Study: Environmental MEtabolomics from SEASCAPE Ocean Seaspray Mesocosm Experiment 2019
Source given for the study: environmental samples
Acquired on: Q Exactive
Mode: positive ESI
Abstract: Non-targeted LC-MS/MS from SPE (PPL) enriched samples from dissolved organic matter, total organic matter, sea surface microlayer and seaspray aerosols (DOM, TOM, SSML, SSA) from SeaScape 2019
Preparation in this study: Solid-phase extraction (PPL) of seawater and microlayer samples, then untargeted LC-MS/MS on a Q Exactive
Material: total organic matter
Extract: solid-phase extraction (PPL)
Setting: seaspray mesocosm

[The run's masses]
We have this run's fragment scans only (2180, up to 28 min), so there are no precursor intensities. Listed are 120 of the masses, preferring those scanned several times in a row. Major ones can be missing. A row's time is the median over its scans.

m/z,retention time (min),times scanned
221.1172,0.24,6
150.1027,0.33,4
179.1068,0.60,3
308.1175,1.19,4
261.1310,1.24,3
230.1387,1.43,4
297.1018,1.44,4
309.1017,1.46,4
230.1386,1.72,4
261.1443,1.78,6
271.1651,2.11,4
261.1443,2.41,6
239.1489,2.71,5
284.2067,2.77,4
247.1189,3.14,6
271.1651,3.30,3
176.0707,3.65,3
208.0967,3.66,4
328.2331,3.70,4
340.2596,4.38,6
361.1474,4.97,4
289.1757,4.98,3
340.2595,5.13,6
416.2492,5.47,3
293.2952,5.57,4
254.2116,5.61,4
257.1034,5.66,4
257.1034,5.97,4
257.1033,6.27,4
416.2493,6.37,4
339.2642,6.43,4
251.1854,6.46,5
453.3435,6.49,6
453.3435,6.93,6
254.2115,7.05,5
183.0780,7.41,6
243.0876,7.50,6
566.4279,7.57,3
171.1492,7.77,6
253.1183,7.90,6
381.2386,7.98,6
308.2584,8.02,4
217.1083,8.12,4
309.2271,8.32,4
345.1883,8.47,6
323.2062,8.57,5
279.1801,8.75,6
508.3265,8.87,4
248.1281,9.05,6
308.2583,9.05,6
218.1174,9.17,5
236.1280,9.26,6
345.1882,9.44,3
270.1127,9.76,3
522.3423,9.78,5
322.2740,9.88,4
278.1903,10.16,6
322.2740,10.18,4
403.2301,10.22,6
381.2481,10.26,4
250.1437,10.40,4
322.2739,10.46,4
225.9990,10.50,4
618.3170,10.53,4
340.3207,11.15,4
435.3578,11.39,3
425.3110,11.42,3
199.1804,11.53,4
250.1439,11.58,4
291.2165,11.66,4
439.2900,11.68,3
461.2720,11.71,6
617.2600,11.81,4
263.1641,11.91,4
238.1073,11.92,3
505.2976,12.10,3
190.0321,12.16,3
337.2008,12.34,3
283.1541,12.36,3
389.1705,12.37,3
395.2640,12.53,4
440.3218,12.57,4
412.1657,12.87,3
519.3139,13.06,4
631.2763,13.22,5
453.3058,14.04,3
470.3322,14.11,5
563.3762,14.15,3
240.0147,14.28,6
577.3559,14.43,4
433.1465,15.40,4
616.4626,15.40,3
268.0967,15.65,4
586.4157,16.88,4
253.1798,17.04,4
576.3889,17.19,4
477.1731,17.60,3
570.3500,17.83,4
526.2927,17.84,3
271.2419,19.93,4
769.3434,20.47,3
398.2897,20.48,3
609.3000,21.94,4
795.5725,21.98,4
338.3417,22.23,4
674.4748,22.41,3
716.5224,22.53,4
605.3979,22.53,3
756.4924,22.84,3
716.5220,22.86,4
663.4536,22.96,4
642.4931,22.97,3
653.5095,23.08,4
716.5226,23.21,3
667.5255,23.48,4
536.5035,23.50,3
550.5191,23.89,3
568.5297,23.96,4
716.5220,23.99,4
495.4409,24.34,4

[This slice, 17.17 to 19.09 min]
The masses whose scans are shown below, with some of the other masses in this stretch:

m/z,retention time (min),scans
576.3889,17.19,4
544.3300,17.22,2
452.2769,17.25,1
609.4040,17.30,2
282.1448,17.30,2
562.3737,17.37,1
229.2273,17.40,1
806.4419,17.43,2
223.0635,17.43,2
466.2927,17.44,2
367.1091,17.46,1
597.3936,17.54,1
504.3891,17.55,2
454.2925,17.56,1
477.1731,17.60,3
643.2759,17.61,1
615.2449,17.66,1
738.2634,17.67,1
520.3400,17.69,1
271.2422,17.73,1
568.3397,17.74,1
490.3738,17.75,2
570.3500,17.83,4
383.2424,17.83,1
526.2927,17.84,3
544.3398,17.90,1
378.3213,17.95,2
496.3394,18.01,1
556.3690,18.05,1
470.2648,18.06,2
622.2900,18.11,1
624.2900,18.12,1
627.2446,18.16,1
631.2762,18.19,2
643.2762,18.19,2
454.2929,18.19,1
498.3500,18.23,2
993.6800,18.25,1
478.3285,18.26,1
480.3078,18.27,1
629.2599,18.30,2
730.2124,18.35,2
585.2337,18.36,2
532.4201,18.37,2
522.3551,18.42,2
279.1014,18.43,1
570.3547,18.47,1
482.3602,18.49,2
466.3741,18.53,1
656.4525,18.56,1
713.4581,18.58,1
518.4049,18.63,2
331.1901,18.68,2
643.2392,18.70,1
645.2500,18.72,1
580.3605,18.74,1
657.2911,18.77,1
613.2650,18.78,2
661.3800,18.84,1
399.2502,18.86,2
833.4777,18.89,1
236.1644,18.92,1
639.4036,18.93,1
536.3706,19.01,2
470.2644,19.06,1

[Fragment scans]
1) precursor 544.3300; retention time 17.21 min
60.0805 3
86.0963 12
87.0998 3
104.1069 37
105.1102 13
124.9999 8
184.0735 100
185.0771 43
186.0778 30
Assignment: A weak lead: LPC 20:5, C28H48NO7P, [M+H]+. The selected precursor is its M+2 isotope peak.

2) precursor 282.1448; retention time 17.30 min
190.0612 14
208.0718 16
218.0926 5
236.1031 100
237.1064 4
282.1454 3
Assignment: Tentatively CCOC(=O)C(=CNc1cc(C)nn1C)C(=O)OCC (C13H19N3O4, [M+H]+).
Candidates for C13H19N3O4 [M+H]+, with the chance of each: CCOC(=O)C(=CNc1cc(C)nn1C)C(=O)OCC (0.52); CCOC(=O)C(=CNc1ccnn1CC)C(=O)OCC (0.06); CCOC(=O)Nc1cc(NC(=O)OCC)c(C)nc1C (0.05); other (0.37)
Annotated peaks: 282.1454 precursor; 236.1031 C11H14N3O3+ (loss of C2H6O); 218.0926 C11H12N3O2+; 208.0718 C9H10N3O3+ (loss of C4H10O)

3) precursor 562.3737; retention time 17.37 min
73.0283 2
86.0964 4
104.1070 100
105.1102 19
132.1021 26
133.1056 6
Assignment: [M+H]+ of C32H51NO7; probably LDGCC 22:6, CCC=CCC=CCC=CCC=CCC=CCC=CCCC(=O)OCC(O)COC(OCC[N+](C)(C)C)C(=O)[O-] or a near isomer.
Annotated peaks: 132.1021 C6H14NO2+; 104.1070 C5H14NO+

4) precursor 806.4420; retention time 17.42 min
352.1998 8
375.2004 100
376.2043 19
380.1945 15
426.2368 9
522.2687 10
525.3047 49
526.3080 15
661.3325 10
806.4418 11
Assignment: Likely formula C40H61N7O9 ([M+Na]+, ion C40H61N7NaO9+).
Annotated peaks: 806.4418 precursor; 380.1945 C20H27N3NaO3+; 352.1998 C19H27N3NaO2+

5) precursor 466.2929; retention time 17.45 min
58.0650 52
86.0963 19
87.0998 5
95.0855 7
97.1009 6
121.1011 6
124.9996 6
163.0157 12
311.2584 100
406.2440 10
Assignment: Likely formula C22H44NO7P ([M+H]+, ion C22H45NO7P+).
Candidates for C22H44NO7P [M+H]+, with the chance of each: CCCCCCC=CCCCCCCCC(=O)OCC(O)COP(=O)(O)OCCNC (in silico) (0.15); other (0.85)
Annotated peaks: 311.2584 C19H35O3+ (loss of C3H10NO4P); 163.0157 C5H8O4P+; 124.9996 C2H6O4P+; 121.1011 C9H13+; 97.1009 C7H13+; 95.0855 C7H11+; 86.0963 C5H12N+; 58.0650 C3H8N+

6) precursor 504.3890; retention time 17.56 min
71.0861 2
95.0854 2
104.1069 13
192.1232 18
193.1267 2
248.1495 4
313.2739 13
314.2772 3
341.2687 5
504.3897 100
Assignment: Candidate ion formulas, none certain: C27H54NO7+ 0.70. Assuming C27H54NO7+: assigned ions: 341.2687 C20H37O4+, 313.2739 C19H37O3+, 248.1495 C11H22NO5+, 192.1232 C8H18NO4+, 95.0854 C7H11+, 71.0861 C5H11+.

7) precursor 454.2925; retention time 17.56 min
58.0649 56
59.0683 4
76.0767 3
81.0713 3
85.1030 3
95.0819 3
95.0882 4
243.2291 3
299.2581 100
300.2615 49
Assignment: Tentatively CCC(C)CCCCCCCCCCC(=O)OCC(O)COP(=O)(O)OCCNC or a related isomer (C21H44NO7P, [M+H]+). This scan alone may not settle the call.
Annotated peaks: 299.2581 C18H35O3+ (loss of C3H10NO4P); 58.0649 C3H8N+

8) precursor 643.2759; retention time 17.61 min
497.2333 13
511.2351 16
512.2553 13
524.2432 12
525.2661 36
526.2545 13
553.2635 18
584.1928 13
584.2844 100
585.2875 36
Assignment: Ion formula probably C35H39N4O8+. This scan alone may not settle the call.

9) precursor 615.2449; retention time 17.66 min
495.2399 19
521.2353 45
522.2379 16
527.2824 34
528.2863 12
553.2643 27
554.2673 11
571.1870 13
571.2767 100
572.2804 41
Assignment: The ion is C33H35N4O8+. This scan alone may not settle the call. Much of the strong signal is not assigned to this ion.

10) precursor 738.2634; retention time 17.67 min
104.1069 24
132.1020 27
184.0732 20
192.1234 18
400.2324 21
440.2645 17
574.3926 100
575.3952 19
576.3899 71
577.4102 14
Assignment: By mass alone: 132.1020 C6H14NO2+, 104.1069 C5H14NO+. Possible markers: 104.1069 (choline).

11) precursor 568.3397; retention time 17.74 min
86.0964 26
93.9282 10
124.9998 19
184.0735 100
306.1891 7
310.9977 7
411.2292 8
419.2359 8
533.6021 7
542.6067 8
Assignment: A weak lead: LPC 22:6, C30H50NO7P, [M+H]+.
Annotated peaks: 419.2359 C24H36O4P+ (loss of C6H15NO3); 411.2292 C22H36O5P+ (loss of C8H15NO2); 184.0735 C5H15NO4P+; 124.9998 C2H6O4P+; 86.0964 C5H12N+

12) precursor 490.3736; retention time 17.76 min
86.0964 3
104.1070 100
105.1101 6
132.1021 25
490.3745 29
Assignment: [M+H]+ of C26H51NO7; probably LDGCC 16:0, CCCCCCCCCCCCCCCC(=O)OCC(O)COC(OCC[N+](C)(C)C)C(=O)[O-] or a near isomer.
Annotated peaks: 490.3745 precursor; 132.1021 C6H14NO2+; 104.1070 C5H14NO+

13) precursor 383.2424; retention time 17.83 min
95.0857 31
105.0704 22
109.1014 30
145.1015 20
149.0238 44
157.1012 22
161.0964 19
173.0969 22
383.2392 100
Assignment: Ion formula probably C21H35O6+.
Candidates for C21H34O6 [M+H]+, with the chance of each: COC(=O)C1(C)CCCC2(C)C1C(O)C(O)C13CC(CCC21)C(O)(CO)C3 (0.20); CC(=O)C1CCC2C3CC(OO)C4(OO)CC(O)CCC4(C)C3CCC12C (0.04); other (0.76)
Annotated peaks: 383.2392 precursor; 173.0969 C12H13O+; 161.0964 C11H13O+; 157.1012 C12H13+; 149.0238 C8H5O3+; 145.1015 C11H13+; 109.1014 C8H13+; 105.0704 C8H9+; 95.0857 C7H11+

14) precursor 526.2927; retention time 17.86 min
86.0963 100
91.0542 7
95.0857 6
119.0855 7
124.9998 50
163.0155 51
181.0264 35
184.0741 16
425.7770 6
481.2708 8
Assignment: Ion formula probably C27H45NO7P+. Likely class: Glycerophospholipids.
Annotated peaks: 481.2708 C26H42O6P+ (loss of CH3NO); 184.0741 C5H15NO4P+; 181.0264 C5H10O5P+; 163.0155 C5H8O4P+; 124.9998 C2H6O4P+; 119.0855 C9H11+; 95.0857 C7H11+; 91.0542 C7H7+; 86.0963 C5H12N+

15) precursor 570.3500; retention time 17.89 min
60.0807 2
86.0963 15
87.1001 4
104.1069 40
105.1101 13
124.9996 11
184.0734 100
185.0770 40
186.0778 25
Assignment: By mass alone: 104.1069 C5H14NO+, 86.0963 C5H12N+. Possible markers: 104.1069 (choline).

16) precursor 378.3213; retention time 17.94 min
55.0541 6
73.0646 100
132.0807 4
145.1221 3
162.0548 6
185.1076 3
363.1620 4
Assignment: Ion formula probably C20H44NO5+.
Candidates for C20H40O5 [M+NH4]+, with the chance of each: 1,6,11,16,21-pentaoxacyclopentacosane, C1CCOCCCCOCCCCOCCCCOCCCCOC1 (0.48); other (0.52)
Annotated peaks: 73.0646 C4H9O+; 55.0541 C4H7+

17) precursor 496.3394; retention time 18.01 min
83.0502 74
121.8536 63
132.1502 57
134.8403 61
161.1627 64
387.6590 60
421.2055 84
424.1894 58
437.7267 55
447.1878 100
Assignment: The ion is C24H51NO7P+. This scan alone may not settle the call. Much of the strong signal is not assigned to this ion.

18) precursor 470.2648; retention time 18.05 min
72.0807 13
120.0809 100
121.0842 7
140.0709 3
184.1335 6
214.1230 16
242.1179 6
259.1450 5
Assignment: Ion formula probably C26H36N3O5+.
Annotated peaks: 259.1450 C15H19N2O2+; 242.1179 C15H16NO2+; 214.1230 C14H16NO+; 184.1335 C10H18NO2+; 120.0809 C8H10N+; 72.0807 C4H10N+

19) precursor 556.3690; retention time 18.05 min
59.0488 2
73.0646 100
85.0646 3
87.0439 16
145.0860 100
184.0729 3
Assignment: Likely formula C26H50O11 ([M+NH4]+, ion C26H54NO11+).
Annotated peaks: 145.0860 C7H13O3+; 87.0439 C4H7O2+; 73.0646 C4H9O+

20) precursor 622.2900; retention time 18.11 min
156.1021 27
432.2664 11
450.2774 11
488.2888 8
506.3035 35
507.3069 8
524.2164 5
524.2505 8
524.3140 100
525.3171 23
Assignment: Mass differences fit H3PO4 to 524.3140. By mass alone: 156.1021 C8H14NO2+.

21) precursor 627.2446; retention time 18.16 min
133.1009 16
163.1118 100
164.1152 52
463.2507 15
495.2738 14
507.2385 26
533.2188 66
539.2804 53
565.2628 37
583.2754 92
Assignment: By mass alone: 163.1118 C11H15O+, 133.1009 C10H13+.

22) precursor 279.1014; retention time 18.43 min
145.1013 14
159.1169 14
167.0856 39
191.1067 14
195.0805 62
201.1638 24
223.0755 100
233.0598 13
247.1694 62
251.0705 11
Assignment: Likely formula C18H14O3 ([M+H]+, ion C18H15O3+).
Candidates, with the chance of each: 2-ethoxy-3-phenylnaphthalene-1,4-dione, CCOC1=C(c2ccccc2)C(=O)c2ccccc2C1=O as [M+H]+ (0.34); ethyl 2-benzyl-3-oxo-1-benzofuran-2-carboxylate, CCOC(=O)C1(Cc2ccccc2)Oc2ccccc2C1=O as [M+H-H2O]+ (0.04); 2-ethoxy-6-phenylnaphthalene-1,4-dione, CCOC1=CC(=O)c2cc(-c3ccccc3)ccc2C1=O as [M+H]+ (0.03); other (0.59)
Annotated peaks: 251.0705 C16H11O3+ (loss of C2H4); 233.0598 C16H9O2+ (loss of C2H6O); 223.0755 C15H11O2+ (loss of C3H4O); 195.0805 C14H11O+ (loss of C4H4O2); 167.0856 C13H11+ (loss of C5H4O3)

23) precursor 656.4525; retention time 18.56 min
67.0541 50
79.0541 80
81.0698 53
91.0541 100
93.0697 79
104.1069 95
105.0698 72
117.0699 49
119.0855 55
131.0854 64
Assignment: Candidate ion formulas, none certain: C39H62NO7+ 0.76. If right, neutral C39H61NO7, [M+H]+. Assuming C39H62NO7+: fragments: 131.0854 C10H11+, 119.0855 C9H11+, 117.0699 C9H9+, 105.0698 C8H9+, 104.1069 C5H14NO+, 93.0697 C7H9+, 91.0541 C7H7+, 81.0698 C6H9+, 79.0541 C6H7+, 67.0541 C5H7+.

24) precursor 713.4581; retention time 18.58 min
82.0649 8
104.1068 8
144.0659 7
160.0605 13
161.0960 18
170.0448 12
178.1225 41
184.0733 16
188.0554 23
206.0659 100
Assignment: Ion formula probably C37H65N2O11+.
Annotated peaks: 206.0659 C7H12NO6+; 188.0554 C7H10NO5+; 178.1225 C11H16NO+; 170.0448 C7H8NO4+; 161.0960 C11H13O+; 160.0605 C6H10NO4+; 144.0659 C6H10NO3+; 104.1068 C5H14NO+; 82.0649 C5H8N+

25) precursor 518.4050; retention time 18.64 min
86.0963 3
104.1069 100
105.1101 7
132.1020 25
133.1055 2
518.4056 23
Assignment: Tentatively LDGCC 18:0, CCCCCCCCCCCCCCCCCC(=O)OCC(O)COC(OCC[N+](C)(C)C)C(=O)[O-] or a related isomer (C28H55NO7, [M+H]+).
Annotated peaks: 518.4056 precursor; 132.1020 C6H14NO2+; 104.1069 C5H14NO+

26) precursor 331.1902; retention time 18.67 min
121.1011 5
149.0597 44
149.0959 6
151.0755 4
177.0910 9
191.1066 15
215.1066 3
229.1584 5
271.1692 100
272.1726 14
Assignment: Likely formula C20H26O4 ([M+H]+, ion C20H27O4+).
Annotated peaks: 271.1692 C18H23O2+ (loss of C2H4O2); 229.1584 C16H21O+ (loss of C4H6O3); 191.1066 C12H15O2+ (loss of C8H12O2); 177.0910 C11H13O2+ (loss of C9H14O2); 149.0959 C10H13O+ (loss of C10H14O3); 149.0597 C9H9O2+ (loss of C11H18O2); 121.1011 C9H13+

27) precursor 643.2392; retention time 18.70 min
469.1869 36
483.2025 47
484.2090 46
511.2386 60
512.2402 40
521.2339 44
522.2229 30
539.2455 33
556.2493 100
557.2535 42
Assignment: Ion formula probably C34H35N4O9+. This scan alone may not settle the call.

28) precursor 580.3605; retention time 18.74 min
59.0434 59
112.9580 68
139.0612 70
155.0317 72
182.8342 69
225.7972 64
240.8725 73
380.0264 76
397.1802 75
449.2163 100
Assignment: The ion is C28H55NO9P+. This scan alone may not settle the call.

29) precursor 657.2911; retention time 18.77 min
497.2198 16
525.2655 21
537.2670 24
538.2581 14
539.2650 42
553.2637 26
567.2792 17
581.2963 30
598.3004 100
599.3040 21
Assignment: Ion formula probably C36H41N4O8+. This scan alone may not settle the call.

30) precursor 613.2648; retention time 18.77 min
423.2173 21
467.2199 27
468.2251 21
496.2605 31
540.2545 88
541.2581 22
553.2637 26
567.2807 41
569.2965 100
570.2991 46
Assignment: Ion formula probably C34H37N4O7+. This scan alone may not settle the call.

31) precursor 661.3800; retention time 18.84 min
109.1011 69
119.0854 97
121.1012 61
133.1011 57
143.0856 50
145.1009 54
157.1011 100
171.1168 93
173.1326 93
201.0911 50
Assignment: By mass alone: 173.1326 C13H17+, 171.1168 C13H15+, 157.1011 C12H13+, 145.1009 C11H13+, 143.0856 C11H11+, 133.1011 C10H13+, 121.1012 C9H13+, 119.0854 C9H11+, 109.1011 C8H13+.

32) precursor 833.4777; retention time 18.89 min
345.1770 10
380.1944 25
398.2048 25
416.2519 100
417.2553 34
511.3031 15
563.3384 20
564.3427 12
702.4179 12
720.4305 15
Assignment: Likely formula C43H66N6O9 ([M+Na]+, ion C43H66N6NaO9+). This scan alone may not settle the call.
Annotated peaks: 564.3427 C33H46N3O5+; 416.2519 C21H35N3NaO4+; 398.2048 C20H29N3NaO4+; 380.1944 C20H27N3NaO3+; 345.1770 C14H25N4O6+

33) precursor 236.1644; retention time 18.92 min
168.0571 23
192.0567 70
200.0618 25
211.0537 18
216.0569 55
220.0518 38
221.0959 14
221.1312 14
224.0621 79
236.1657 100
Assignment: The ion is C14H22NO2+. This scan alone may not settle the call.

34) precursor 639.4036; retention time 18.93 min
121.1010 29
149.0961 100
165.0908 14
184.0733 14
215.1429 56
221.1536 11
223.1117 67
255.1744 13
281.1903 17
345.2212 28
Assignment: Ion formula probably C42H55O5+.
Annotated peaks: 345.2212 C25H29O+; 281.1903 C20H25O+; 255.1744 C18H23O+; 223.1117 C16H15O+; 221.1536 C14H21O2+; 215.1429 C15H19O+; 165.0908 C10H13O2+; 149.0961 C10H13O+; 121.1010 C9H13+

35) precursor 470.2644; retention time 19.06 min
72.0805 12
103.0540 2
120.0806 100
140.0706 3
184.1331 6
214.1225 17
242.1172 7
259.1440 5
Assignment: Ion formula probably C26H36N3O5+.
Annotated peaks: 259.1440 C15H19N2O2+; 242.1172 C15H16NO2+; 214.1225 C14H16NO+; 184.1331 C10H18NO2+; 120.0806 C8H10N+; 72.0805 C4H10N+

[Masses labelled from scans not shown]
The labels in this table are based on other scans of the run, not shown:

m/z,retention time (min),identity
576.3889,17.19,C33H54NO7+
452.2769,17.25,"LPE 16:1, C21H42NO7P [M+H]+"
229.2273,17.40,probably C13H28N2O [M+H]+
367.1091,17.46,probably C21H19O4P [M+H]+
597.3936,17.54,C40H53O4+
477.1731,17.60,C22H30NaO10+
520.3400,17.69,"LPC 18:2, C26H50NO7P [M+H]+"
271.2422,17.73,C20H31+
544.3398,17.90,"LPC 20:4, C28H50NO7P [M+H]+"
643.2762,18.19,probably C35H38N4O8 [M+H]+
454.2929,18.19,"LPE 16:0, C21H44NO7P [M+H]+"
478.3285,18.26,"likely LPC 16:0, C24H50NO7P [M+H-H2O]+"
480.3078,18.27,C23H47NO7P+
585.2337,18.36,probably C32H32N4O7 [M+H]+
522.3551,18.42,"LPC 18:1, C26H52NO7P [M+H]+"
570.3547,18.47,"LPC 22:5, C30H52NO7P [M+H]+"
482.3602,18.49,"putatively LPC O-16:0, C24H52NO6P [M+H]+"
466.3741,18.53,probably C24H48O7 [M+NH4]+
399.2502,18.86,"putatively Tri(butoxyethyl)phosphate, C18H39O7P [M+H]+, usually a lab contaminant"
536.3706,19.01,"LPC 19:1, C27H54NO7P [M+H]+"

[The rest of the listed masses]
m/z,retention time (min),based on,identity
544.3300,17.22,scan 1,perhaps an isotope peak of C28H49NO7P+
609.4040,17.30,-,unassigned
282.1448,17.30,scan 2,"tentatively CCOC(=O)C(=CNc1cc(C)nn1C)C(=O)OCC, C13H19N3O4 [M+H]+"
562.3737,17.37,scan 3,"likely LDGCC 22:6 or an isomer, C32H51NO7 [M+H]+"
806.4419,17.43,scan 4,probably C40H61N7O9 [M+Na]+
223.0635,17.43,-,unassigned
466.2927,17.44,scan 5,probably C22H44NO7P [M+H]+
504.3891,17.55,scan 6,unassigned
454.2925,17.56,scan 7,"tentatively CCC(C)CCCCCCCCCCC(=O)OCC(O)COP(=O)(O)OCCNC or an isomer, C21H44NO7P [M+H]+"
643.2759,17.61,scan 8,tentatively C35H39N4O8+
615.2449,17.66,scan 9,probably C33H35N4O8+ (the spectrum may be mixed)
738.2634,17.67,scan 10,unassigned
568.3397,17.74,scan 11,"tentatively LPC 22:6, C30H50NO7P [M+H]+"
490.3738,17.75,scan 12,"likely LDGCC 16:0 or an isomer, C26H51NO7 [M+H]+"
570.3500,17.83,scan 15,unassigned
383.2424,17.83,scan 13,tentatively C21H35O6+
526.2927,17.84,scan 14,tentatively C27H45NO7P+
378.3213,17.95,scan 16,tentatively C20H44NO5+
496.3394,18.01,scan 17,probably C24H51NO7P+ (the spectrum may be mixed)
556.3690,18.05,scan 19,probably C26H50O11 [M+NH4]+
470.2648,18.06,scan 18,tentatively C26H36N3O5+
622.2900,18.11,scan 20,unassigned
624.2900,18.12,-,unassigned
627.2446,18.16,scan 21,unassigned
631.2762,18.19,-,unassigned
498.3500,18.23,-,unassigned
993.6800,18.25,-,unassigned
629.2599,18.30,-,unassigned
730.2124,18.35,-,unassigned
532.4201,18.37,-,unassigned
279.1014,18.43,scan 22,probably C18H14O3 [M+H]+
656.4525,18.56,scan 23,unassigned
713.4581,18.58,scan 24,tentatively C37H65N2O11+
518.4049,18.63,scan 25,"tentatively LDGCC 18:0 or an isomer, C28H55NO7 [M+H]+"
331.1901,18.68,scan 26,probably C20H26O4 [M+H]+
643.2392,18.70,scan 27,tentatively C34H35N4O9+
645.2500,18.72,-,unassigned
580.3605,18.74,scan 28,probably C28H55NO9P+
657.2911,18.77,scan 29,tentatively C36H41N4O8+
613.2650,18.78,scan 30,tentatively C34H37N4O7+
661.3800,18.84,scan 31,unassigned
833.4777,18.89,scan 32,probably C43H66N6O9 [M+Na]+
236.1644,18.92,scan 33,probably C14H22NO2+
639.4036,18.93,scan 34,tentatively C42H55O5+
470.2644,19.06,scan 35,tentatively C26H36N3O5+